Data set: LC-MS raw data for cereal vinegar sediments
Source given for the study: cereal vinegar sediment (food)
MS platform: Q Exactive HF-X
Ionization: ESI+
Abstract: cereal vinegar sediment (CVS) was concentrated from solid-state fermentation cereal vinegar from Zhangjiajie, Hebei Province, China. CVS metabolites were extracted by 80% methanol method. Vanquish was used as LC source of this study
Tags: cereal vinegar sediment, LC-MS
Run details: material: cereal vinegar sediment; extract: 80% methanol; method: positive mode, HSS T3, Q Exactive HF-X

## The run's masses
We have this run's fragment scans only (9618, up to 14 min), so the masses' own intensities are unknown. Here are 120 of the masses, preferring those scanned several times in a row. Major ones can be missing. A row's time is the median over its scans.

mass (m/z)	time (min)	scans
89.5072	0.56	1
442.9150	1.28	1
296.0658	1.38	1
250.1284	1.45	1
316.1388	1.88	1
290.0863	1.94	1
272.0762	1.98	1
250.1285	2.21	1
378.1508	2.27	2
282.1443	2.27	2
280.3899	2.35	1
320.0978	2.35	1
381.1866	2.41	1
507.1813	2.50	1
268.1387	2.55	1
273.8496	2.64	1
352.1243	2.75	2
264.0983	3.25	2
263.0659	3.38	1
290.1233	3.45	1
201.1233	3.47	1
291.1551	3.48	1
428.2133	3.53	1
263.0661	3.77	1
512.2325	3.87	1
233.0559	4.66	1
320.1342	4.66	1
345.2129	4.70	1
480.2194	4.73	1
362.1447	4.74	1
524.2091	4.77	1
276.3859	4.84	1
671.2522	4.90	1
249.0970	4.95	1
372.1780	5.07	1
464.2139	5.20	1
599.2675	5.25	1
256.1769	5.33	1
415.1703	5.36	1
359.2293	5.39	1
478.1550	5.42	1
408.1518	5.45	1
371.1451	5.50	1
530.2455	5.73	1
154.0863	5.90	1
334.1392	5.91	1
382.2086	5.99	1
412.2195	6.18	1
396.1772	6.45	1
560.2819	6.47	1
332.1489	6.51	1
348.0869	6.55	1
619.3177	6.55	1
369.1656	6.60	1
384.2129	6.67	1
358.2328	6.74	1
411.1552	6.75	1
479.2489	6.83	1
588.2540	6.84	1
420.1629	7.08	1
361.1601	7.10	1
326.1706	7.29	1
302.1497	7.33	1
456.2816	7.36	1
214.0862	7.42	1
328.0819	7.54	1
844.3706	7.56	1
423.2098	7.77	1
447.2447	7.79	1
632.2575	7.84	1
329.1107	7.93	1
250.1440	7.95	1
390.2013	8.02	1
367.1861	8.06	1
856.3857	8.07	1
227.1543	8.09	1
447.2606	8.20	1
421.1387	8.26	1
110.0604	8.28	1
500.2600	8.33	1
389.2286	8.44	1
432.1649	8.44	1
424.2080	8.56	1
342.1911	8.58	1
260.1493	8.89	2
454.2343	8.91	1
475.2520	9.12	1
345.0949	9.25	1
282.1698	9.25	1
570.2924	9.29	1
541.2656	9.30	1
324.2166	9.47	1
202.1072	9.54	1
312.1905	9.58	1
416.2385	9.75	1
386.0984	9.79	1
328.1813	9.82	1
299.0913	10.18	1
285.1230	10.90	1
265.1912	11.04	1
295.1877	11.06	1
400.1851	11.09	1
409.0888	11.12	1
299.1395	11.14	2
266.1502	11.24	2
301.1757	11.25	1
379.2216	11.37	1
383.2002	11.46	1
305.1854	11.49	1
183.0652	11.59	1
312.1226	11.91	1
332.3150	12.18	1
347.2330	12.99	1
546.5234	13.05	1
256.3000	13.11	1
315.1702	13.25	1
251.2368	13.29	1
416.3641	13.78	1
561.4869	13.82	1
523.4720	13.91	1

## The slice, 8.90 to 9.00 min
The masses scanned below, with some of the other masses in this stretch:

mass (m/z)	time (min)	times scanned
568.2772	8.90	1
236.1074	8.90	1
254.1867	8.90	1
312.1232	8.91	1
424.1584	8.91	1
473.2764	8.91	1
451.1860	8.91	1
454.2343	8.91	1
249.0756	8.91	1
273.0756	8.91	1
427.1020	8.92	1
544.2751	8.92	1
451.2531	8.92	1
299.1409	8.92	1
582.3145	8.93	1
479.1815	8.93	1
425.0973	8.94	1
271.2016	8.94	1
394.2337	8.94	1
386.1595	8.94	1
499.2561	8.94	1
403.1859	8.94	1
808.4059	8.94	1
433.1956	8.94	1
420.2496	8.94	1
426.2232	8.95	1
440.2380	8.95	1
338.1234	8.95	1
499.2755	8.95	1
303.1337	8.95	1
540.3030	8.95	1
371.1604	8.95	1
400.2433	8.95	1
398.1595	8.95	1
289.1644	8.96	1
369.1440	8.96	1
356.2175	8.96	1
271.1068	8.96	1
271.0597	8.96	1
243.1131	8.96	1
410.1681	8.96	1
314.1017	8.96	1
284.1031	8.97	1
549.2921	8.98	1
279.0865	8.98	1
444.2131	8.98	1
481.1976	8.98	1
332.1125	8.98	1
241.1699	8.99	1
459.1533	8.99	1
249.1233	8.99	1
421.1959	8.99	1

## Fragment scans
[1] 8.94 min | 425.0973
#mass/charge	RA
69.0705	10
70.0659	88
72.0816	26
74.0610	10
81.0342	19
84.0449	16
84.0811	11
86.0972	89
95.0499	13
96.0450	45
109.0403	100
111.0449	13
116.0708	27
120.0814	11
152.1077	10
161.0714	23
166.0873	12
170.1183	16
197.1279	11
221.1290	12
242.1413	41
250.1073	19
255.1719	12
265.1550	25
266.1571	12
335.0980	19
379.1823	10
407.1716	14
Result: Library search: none. Candidate ion formulas, none certain: C13H21N4O10S+, score 0.32. Fragments with one fitting formula: 170.1183 C9H16NO2+, 166.0873 C9H12NO2+, 152.1077 C9H14NO+, 120.0814 C8H10N+, 116.0708 C5H10NO2+, 111.0449 C6H7O2+, 109.0403 C5H5N2O+, 96.0450 C5H6NO+, 95.0499 C6H7O+, 86.0972 C5H12N+, 84.0811 C5H10N+, 84.0449 C4H6NO+, 81.0342 C5H5O+, 74.0610 C3H8NO+, 72.0816 C4H10N+, 70.0659 C4H8N+, 69.0705 C5H9+. Often a marker: 86.0972 (leucine or isoleucine immonium), 84.0449 (glutamate or glutamine fragment), 70.0659 (proline immonium); isomers are possible.

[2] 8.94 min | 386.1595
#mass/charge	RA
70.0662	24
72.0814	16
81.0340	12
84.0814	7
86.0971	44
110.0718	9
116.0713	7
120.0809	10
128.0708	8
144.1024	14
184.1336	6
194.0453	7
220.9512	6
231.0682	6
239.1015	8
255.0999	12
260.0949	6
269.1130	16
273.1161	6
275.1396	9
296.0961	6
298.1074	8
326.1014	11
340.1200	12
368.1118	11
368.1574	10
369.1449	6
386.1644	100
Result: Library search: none. No confident formula. Mass differences fit C2H6O to 340.1200. Fragments with one fitting formula: 144.1024 C7H14NO2+, 120.0809 C8H10N+, 116.0713 C5H10NO2+, 110.0718 C5H8N3+, 86.0971 C5H12N+, 84.0814 C5H10N+, 81.0340 C5H5O+, 72.0814 C4H10N+. Often a marker: 120.0809 (phenylalanine immonium), 110.0718 (histidine immonium), 86.0971 (leucine or isoleucine immonium); isomers are possible.

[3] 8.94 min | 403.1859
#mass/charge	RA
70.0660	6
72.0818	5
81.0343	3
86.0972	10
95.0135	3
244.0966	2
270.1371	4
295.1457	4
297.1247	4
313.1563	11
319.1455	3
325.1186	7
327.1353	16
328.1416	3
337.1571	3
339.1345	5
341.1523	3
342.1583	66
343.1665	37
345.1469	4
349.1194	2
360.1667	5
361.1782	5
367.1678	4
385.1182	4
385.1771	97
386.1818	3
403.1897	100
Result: Likely formula C21H26N2O6 ([M+H]+, ion C21H27N2O6+). Estimated probability 0.83.
Assigned peaks:
m/z 70.0660 C4H8N+
m/z 72.0818 C4H10N+
m/z 86.0972 C5H12N+
m/z 313.1563 C18H21N2O3+ (loss of C3H6O3)
m/z 325.1186 C18H17N2O4+
m/z 327.1353 C18H19N2O4+ (loss of C3H8O2)
m/z 339.1345 C19H19N2O4+
m/z 342.1583 C19H22N2O4+•
m/z 343.1665 C19H23N2O4+ (loss of C2H4O2)
m/z 345.1469 C18H21N2O5+ (loss of C3H6O)
m/z 361.1782 C19H25N2O5+ (loss of C2H2O)
m/z 367.1678 C21H23N2O4+ (loss of 2 H2O)
m/z 385.1771 C21H25N2O5+ (loss of H2O)
m/z 403.1897 C21H27N2O6+ (precursor)

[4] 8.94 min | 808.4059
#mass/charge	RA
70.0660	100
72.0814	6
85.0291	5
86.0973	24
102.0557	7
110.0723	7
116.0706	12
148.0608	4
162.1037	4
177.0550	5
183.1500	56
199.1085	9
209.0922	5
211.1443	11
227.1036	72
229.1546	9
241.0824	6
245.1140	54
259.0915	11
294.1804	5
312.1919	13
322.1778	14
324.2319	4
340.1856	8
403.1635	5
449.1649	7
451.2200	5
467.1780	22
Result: Likely formula C37H57N7O13 ([M+H]+, ion C37H58N7O13+). Estimated probability 0.87.
Assigned peaks:
m/z 70.0660 C4H8N+
m/z 72.0814 C4H10N+
m/z 85.0291 C4H5O2+
m/z 86.0973 C5H12N+
m/z 102.0557 C4H8NO2+
m/z 110.0723 C5H8N3+
m/z 116.0706 C5H10NO2+
m/z 148.0608 C5H10NO4+
m/z 162.1037 C9H12N3+
m/z 177.0550 C10H9O3+
m/z 183.1500 C10H19N2O+
m/z 199.1085 C9H15N2O3+
m/z 209.0922 C10H13N2O3+
m/z 211.1443 C11H19N2O2+
m/z 227.1036 C10H15N2O4+
m/z 241.0824 C10H13N2O5+
m/z 245.1140 C10H17N2O5+
m/z 312.1919 C13H24N6O3+•
m/z 403.1635 C19H23N4O6+
m/z 449.1649 C15H25N6O10+

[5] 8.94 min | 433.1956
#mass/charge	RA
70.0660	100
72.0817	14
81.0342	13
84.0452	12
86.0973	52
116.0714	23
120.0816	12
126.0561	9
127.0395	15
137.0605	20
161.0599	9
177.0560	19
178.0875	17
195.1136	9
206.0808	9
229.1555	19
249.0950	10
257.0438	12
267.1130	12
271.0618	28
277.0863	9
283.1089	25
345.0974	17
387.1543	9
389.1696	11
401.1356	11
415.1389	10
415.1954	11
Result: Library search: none. No confident formula. Fragments with one fitting formula: 137.0605 C8H9O2+, 127.0395 C6H7O3+, 126.0561 C6H8NO2+, 120.0816 C8H10N+, 116.0714 C5H10NO2+, 86.0973 C5H12N+, 84.0452 C4H6NO+, 81.0342 C5H5O+, 72.0817 C4H10N+, 70.0660 C4H8N+. Often a marker: 86.0973 (leucine or isoleucine immonium), 70.0660 (proline immonium); isomers are possible.

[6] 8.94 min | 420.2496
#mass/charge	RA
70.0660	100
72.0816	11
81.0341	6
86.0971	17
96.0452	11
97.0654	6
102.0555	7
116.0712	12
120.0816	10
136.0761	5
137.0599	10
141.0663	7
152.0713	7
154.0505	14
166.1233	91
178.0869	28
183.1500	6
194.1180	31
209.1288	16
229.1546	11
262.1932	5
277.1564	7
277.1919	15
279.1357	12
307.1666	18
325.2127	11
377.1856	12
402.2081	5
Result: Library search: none. Candidate ion formulas, none certain: C22H34N3O5+, score 0.48. Fragments with one fitting formula: 166.1233 C10H16NO+, 154.0505 C7H8NO3+, 152.0713 C8H10NO2+, 141.0663 C6H9N2O2+, 136.0761 C8H10NO+, 120.0816 C8H10N+, 116.0712 C5H10NO2+, 102.0555 C4H8NO2+, 97.0654 C6H9O+, 96.0452 C5H6NO+, 86.0971 C5H12N+, 81.0341 C5H5O+, 72.0816 C4H10N+, 70.0660 C4H8N+. Often a marker: 86.0971 (leucine or isoleucine immonium), 70.0660 (proline immonium); isomers are possible.

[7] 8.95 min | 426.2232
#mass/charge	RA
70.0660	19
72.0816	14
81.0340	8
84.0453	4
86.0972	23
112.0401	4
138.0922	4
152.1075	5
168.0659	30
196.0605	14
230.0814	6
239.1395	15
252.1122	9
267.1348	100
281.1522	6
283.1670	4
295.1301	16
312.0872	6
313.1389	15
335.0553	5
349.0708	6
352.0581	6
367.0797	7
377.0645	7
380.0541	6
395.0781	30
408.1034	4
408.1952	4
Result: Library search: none. Candidate ion formulas, none certain: C20H32N3O7+, score 0.14. Fragments with one fitting formula: 86.0972 C5H12N+, 81.0340 C5H5O+, 72.0816 C4H10N+, 70.0660 C4H8N+. Often a marker: 86.0972 (leucine or isoleucine immonium), 70.0660 (proline immonium); isomers are possible.

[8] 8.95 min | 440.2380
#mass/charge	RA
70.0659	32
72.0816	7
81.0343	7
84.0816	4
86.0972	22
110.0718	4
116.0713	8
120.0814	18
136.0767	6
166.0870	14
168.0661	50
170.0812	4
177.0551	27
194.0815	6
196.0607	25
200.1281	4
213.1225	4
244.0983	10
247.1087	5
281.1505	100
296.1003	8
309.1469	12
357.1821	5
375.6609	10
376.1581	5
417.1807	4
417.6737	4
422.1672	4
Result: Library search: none. No confident formula. Fragments with one fitting formula: 168.0661 C8H10NO3+, 136.0767 C8H10NO+, 120.0814 C8H10N+, 116.0713 C5H10NO2+, 86.0972 C5H12N+, 81.0343 C5H5O+, 72.0816 C4H10N+, 70.0659 C4H8N+. Often a marker: 120.0814 (phenylalanine immonium), 86.0972 (leucine or isoleucine immonium), 70.0659 (proline immonium); isomers are possible.

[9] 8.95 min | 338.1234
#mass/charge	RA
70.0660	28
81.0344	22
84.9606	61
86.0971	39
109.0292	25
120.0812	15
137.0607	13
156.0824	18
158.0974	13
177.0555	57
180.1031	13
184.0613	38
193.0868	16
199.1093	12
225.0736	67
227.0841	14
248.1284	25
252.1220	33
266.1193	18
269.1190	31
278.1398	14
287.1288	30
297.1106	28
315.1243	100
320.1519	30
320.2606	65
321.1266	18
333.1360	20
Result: Ion formula probably C16H20NO7+. A better scan would help confirm this.

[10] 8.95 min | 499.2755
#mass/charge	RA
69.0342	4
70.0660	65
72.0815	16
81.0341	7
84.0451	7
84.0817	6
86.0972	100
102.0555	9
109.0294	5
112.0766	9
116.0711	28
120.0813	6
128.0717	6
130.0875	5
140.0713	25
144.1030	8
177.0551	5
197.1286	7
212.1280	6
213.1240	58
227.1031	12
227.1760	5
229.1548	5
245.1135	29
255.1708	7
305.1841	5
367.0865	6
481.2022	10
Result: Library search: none. Candidate ion formulas, none certain: C23H39N4O8+, score 0.12. Fragments with one fitting formula: 144.1030 C7H14NO2+, 140.0713 C7H10NO2+, 128.0717 C6H10NO2+, 120.0813 C8H10N+, 116.0711 C5H10NO2+, 112.0766 C6H10NO+, 102.0555 C4H8NO2+, 86.0972 C5H12N+, 84.0817 C5H10N+, 84.0451 C4H6NO+, 81.0341 C5H5O+, 72.0815 C4H10N+, 70.0660 C4H8N+. Often a marker: 86.0972 (leucine or isoleucine immonium), 70.0660 (proline immonium); isomers are possible.

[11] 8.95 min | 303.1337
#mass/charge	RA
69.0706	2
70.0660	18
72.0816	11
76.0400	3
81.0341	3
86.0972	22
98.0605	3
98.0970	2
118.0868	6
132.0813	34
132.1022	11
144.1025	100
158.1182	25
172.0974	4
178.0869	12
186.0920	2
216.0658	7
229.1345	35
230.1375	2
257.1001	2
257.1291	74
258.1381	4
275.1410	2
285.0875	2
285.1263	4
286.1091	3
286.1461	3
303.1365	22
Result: Ion formula probably C16H19N2O4+. Estimated probability 0.53.
Assigned peaks:
m/z 70.0660 C4H8N+
m/z 72.0816 C4H10N+
m/z 86.0972 C5H12N+
m/z 118.0868 C5H12NO2+
m/z 132.0813 C9H10N+
m/z 132.1022 C6H14NO2+
m/z 144.1025 C7H14NO2+
m/z 178.0869 C10H12NO2+
m/z 216.0658 C12H10NO3+ (loss of C4H9NO)
m/z 229.1345 C14H17N2O+ (loss of C2H2O3)
m/z 257.1291 C15H17N2O2+ (loss of CH2O2)
m/z 303.1365 C16H19N2O4+ (precursor)

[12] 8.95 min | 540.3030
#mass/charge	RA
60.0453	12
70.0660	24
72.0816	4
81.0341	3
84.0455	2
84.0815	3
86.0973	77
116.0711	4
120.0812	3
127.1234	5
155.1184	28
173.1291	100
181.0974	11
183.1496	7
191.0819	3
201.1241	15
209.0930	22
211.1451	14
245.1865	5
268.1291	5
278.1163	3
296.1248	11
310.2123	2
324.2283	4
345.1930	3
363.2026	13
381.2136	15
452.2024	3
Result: Likely formula C25H41N5O8 ([M+H]+, ion C25H42N5O8+). Estimated probability 0.86.
Assigned peaks:
m/z 60.0453 C2H6NO+
m/z 70.0660 C4H8N+
m/z 72.0816 C4H10N+
m/z 86.0973 C5H12N+
m/z 127.1234 C7H15N2+
m/z 155.1184 C8H15N2O+
m/z 173.1291 C8H17N2O2+
m/z 181.0974 C9H13N2O2+
m/z 183.1496 C10H19N2O+
m/z 201.1241 C9H17N2O3+
m/z 209.0930 C10H13N2O3+
m/z 211.1451 C11H19N2O2+
m/z 245.1865 C12H25N2O3+
m/z 296.1248 C13H18N3O5+
m/z 363.2026 C17H31O8+
m/z 381.2136 C18H29N4O5+

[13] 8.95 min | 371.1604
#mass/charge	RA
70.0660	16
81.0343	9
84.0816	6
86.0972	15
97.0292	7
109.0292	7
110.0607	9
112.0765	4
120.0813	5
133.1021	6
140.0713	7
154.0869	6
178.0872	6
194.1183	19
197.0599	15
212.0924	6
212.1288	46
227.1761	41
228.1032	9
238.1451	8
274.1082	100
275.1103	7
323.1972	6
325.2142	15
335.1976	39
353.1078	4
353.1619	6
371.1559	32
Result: Ion formula probably C20H23N2O5+. A better scan would help confirm this. Estimated probability 0.76.
Assigned peaks:
m/z 70.0660 C4H8N+
m/z 81.0343 C5H5O+
m/z 84.0816 C5H10N+
m/z 86.0972 C5H12N+
m/z 97.0292 C5H5O2+
m/z 109.0292 C6H5O2+
m/z 110.0607 C6H8NO+
m/z 112.0765 C6H10NO+
m/z 120.0813 C8H10N+
m/z 133.1021 C10H13+
m/z 140.0713 C7H10NO2+
m/z 154.0869 C8H12NO2+
m/z 178.0872 C10H12NO2+
m/z 194.1183 C11H16NO2+
m/z 197.0599 C13H9O2+
m/z 212.0924 C10H14NO4+
m/z 212.1288 C11H18NO3+
m/z 228.1032 C14H14NO2+
m/z 274.1082 C15H16NO4+ (loss of C5H7NO)

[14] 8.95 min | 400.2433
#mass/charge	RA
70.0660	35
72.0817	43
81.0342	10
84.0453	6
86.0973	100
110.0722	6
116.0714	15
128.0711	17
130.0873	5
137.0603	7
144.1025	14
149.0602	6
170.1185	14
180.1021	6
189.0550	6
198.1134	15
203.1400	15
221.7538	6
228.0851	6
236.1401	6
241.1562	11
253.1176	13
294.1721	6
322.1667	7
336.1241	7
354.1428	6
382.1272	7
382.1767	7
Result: Ion formula probably C19H34N3O6+. Estimated probability 0.56.
Assigned peaks:
m/z 70.0660 C4H8N+
m/z 72.0817 C4H10N+
m/z 81.0342 C5H5O+
m/z 84.0453 C4H6NO+
m/z 86.0973 C5H12N+
m/z 110.0722 C5H8N3+
m/z 116.0714 C5H10NO2+
m/z 128.0711 C6H10NO2+
m/z 130.0873 C6H12NO2+
m/z 137.0603 C8H9O2+
m/z 144.1025 C7H14NO2+
m/z 149.0602 C9H9O2+
m/z 170.1185 C9H16NO2+
m/z 180.1021 C10H14NO2+
m/z 189.0550 C11H9O3+
m/z 198.1134 C10H16NO3+
m/z 203.1400 C9H19N2O3+
m/z 236.1401 C12H18N3O2+
m/z 241.1562 C12H21N2O3+
m/z 294.1721 C16H24NO4+
m/z 322.1667 C17H24NO5+

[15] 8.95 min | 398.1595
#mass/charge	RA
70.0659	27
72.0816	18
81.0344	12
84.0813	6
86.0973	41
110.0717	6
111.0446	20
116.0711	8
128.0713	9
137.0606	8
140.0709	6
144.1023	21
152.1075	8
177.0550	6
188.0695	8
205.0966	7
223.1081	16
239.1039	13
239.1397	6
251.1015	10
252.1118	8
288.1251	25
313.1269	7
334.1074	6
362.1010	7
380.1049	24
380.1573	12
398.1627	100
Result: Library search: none. No confident formula. Fragments with one fitting formula: 152.1075 C9H14NO+, 144.1023 C7H14NO2+, 137.0606 C8H9O2+, 128.0713 C6H10NO2+, 116.0711 C5H10NO2+, 111.0446 C6H7O2+, 110.0717 C5H8N3+, 86.0973 C5H12N+, 84.0813 C5H10N+, 81.0344 C5H5O+, 72.0816 C4H10N+, 70.0659 C4H8N+. Often a marker: 86.0973 (leucine or isoleucine immonium), 70.0659 (proline immonium); isomers are possible.

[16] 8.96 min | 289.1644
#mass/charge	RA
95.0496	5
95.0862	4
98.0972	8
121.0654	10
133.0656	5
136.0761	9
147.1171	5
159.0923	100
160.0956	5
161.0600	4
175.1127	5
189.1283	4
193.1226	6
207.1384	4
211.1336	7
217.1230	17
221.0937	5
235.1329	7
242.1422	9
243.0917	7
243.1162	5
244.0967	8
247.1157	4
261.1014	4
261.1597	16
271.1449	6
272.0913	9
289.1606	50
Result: Ion formula probably C14H25O6+. This spectrum alone may not be enough to confirm it. Some main peaks are unassigned, so the spectrum may be mixed.

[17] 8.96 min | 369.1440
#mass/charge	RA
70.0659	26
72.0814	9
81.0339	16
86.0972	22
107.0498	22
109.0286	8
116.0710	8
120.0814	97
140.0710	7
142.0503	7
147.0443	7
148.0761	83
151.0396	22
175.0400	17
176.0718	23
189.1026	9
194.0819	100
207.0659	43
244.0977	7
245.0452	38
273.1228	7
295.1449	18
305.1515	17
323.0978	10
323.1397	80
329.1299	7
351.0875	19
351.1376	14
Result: Formula only (level 4): C20H20N2O5, [M+H]+.
Assigned peaks:
m/z 70.0659 C4H8N+
m/z 72.0814 C4H10N+
m/z 81.0339 C5H5O+
m/z 86.0972 C5H12N+
m/z 107.0498 C7H7O+
m/z 109.0286 C6H5O2+
m/z 116.0710 C5H10NO2+
m/z 120.0814 C8H10N+
m/z 140.0710 C7H10NO2+
m/z 142.0503 C6H8NO3+
m/z 147.0443 C9H7O2+
m/z 148.0761 C9H10NO+
m/z 151.0396 C8H7O3+
m/z 175.0400 C10H7O3+
m/z 176.0718 C10H10NO2+
m/z 189.1026 C11H13N2O+
m/z 194.0819 C10H12NO3+
m/z 207.0659 C11H11O4+
m/z 244.0977 C14H14NO3+
m/z 245.0452 C13H9O5+
m/z 295.1449 C18H19N2O2+ (loss of C2H2O3)
m/z 323.1397 C19H19N2O3+ (loss of CH2O2)

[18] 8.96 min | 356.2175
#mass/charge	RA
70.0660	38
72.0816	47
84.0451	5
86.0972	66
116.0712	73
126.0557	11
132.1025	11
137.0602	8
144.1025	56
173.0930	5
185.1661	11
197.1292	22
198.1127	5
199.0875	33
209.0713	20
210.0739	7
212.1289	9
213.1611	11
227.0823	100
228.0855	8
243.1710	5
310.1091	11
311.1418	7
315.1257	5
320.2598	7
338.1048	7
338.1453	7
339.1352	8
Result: Ion formula probably C17H30N3O5+. A better scan would help confirm this. Estimated probability 0.83.
Assigned peaks:
m/z 70.0660 C4H8N+
m/z 72.0816 C4H10N+
m/z 84.0451 C4H6NO+
m/z 86.0972 C5H12N+
m/z 116.0712 C5H10NO2+
m/z 126.0557 C6H8NO2+
m/z 132.1025 C6H14NO2+
m/z 137.0602 C8H9O2+
m/z 144.1025 C7H14NO2+
m/z 173.0930 C7H13N2O3+
m/z 185.1661 C10H21N2O+
m/z 197.1292 C10H17N2O2+
m/z 198.1127 C10H16NO3+
m/z 212.1289 C11H18NO3+
m/z 213.1611 C11H21N2O2+
m/z 243.1710 C12H23N2O3+

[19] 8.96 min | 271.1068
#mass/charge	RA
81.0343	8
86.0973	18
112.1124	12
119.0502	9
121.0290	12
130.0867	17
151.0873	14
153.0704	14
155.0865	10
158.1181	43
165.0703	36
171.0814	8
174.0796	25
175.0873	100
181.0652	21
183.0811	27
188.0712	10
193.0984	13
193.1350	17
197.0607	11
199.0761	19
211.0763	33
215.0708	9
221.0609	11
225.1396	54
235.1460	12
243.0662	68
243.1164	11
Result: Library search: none. No confident formula. Fragments with one fitting formula: 158.1181 C8H16NO2+, 155.0865 C12H11+, 151.0873 C8H11N2O+, 130.0867 C6H12NO2+, 112.1124 C7H14N+, 86.0973 C5H12N+, 81.0343 C5H5O+. Often a marker: 86.0973 (leucine or isoleucine immonium); isomers are possible.

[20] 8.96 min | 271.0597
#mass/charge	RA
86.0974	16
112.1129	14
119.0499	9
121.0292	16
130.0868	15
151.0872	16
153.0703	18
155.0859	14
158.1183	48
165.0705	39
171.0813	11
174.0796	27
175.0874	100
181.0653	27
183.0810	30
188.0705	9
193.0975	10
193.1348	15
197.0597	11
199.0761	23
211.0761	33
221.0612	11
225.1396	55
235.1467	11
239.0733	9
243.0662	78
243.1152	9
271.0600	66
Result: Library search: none. No confident formula. Mass differences fit CO to 243.0662, C2H2O3 to 197.0597. Fragments with one fitting formula: 151.0872 C8H11N2O+, 130.0868 C6H12NO2+, 86.0974 C5H12N+. Often a marker: 86.0974 (leucine or isoleucine immonium); isomers are possible.

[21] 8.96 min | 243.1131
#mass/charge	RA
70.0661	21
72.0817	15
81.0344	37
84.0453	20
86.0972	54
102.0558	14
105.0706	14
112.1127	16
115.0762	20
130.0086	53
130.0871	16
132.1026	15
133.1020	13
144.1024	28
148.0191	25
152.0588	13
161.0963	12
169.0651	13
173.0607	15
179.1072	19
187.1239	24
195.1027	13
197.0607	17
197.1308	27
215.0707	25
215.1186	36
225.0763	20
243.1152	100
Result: Composition C14H15N2O2+; not identified further. Another ion of the same compound would help confirm this. Estimated probability 0.94.
Assigned peaks:
m/z 70.0661 C4H8N+
m/z 72.0817 C4H10N+
m/z 81.0344 C5H5O+
m/z 84.0453 C4H6NO+
m/z 102.0558 C4H8NO2+
m/z 105.0706 C8H9+
m/z 115.0762 C6H11O2+
m/z 133.1020 C10H13+
m/z 152.0588 C7H8N2O2+•
m/z 161.0963 C11H13O+ (loss of C3H2N2O)
m/z 169.0651 C12H9O+ (loss of C2H6N2O)
m/z 173.0607 C11H9O2+ (loss of C3H6N2)
m/z 187.1239 C12H15N2+ (loss of C2O2)
m/z 197.0607 C13H9O2+ (loss of CH6N2)
m/z 215.1186 C13H15N2O+ (loss of CO)
m/z 243.1152 C14H15N2O2+ (precursor)

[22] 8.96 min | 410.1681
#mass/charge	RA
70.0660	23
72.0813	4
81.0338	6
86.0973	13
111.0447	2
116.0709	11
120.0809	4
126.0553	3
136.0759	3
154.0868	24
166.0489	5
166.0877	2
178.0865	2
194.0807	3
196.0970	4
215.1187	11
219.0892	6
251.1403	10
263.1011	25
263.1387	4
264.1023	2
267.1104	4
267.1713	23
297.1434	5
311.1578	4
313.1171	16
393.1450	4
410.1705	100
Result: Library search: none. Candidate ion formulas, none certain: C15H29N3O8P+, score 0.37; C20H25N3NaO5+, score 0.22. Fragments with one fitting formula: 166.0877 C9H12NO2+, 154.0868 C8H12NO2+, 126.0553 C6H8NO2+, 120.0809 C8H10N+, 116.0709 C5H10NO2+, 111.0447 C6H7O2+, 86.0973 C5H12N+, 81.0338 C5H5O+, 72.0813 C4H10N+, 70.0660 C4H8N+. Often a marker: 120.0809 (phenylalanine immonium), 86.0973 (leucine or isoleucine immonium), 70.0660 (proline immonium); isomers are possible.

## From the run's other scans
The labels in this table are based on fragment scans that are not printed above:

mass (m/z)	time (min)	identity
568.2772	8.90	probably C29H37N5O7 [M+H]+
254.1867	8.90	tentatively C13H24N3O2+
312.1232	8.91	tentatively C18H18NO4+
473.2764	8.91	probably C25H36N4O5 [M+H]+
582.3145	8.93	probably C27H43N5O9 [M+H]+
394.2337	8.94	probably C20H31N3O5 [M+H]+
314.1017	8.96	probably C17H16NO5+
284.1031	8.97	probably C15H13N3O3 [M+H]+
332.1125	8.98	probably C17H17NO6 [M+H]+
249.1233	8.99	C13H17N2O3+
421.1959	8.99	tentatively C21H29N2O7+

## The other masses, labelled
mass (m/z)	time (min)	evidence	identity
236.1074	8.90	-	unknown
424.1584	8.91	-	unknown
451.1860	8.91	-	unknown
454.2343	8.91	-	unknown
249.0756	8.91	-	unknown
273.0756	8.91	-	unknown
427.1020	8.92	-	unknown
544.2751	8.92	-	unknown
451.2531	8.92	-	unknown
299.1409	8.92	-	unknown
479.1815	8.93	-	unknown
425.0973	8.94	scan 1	unknown
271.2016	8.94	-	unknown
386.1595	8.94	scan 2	unknown
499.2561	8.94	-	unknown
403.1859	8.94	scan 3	probably C21H26N2O6 [M+H]+
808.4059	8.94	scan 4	probably C37H57N7O13 [M+H]+
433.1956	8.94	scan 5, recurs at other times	unknown (perhaps background, or a peak's tail)
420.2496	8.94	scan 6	unknown
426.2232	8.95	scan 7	unknown
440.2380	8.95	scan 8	unknown
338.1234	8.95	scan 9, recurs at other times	tentatively C16H20NO7+ (perhaps background, or a peak's tail)
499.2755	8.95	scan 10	unknown
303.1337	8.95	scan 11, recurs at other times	tentatively C16H19N2O4+ (perhaps background, or a peak's tail)
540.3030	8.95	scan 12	probably C25H41N5O8 [M+H]+
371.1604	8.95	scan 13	tentatively C20H23N2O5+
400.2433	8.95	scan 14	tentatively C19H34N3O6+
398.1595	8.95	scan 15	unknown
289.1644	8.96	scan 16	tentatively C14H25O6+ (the spectrum may be mixed)
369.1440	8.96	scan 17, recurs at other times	probably C20H20N2O5 [M+H]+ (perhaps background, or a peak's tail)
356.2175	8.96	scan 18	tentatively C17H30N3O5+
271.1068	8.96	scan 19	unknown
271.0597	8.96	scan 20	unknown
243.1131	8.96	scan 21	probably C14H15N2O2+
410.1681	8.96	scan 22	unknown
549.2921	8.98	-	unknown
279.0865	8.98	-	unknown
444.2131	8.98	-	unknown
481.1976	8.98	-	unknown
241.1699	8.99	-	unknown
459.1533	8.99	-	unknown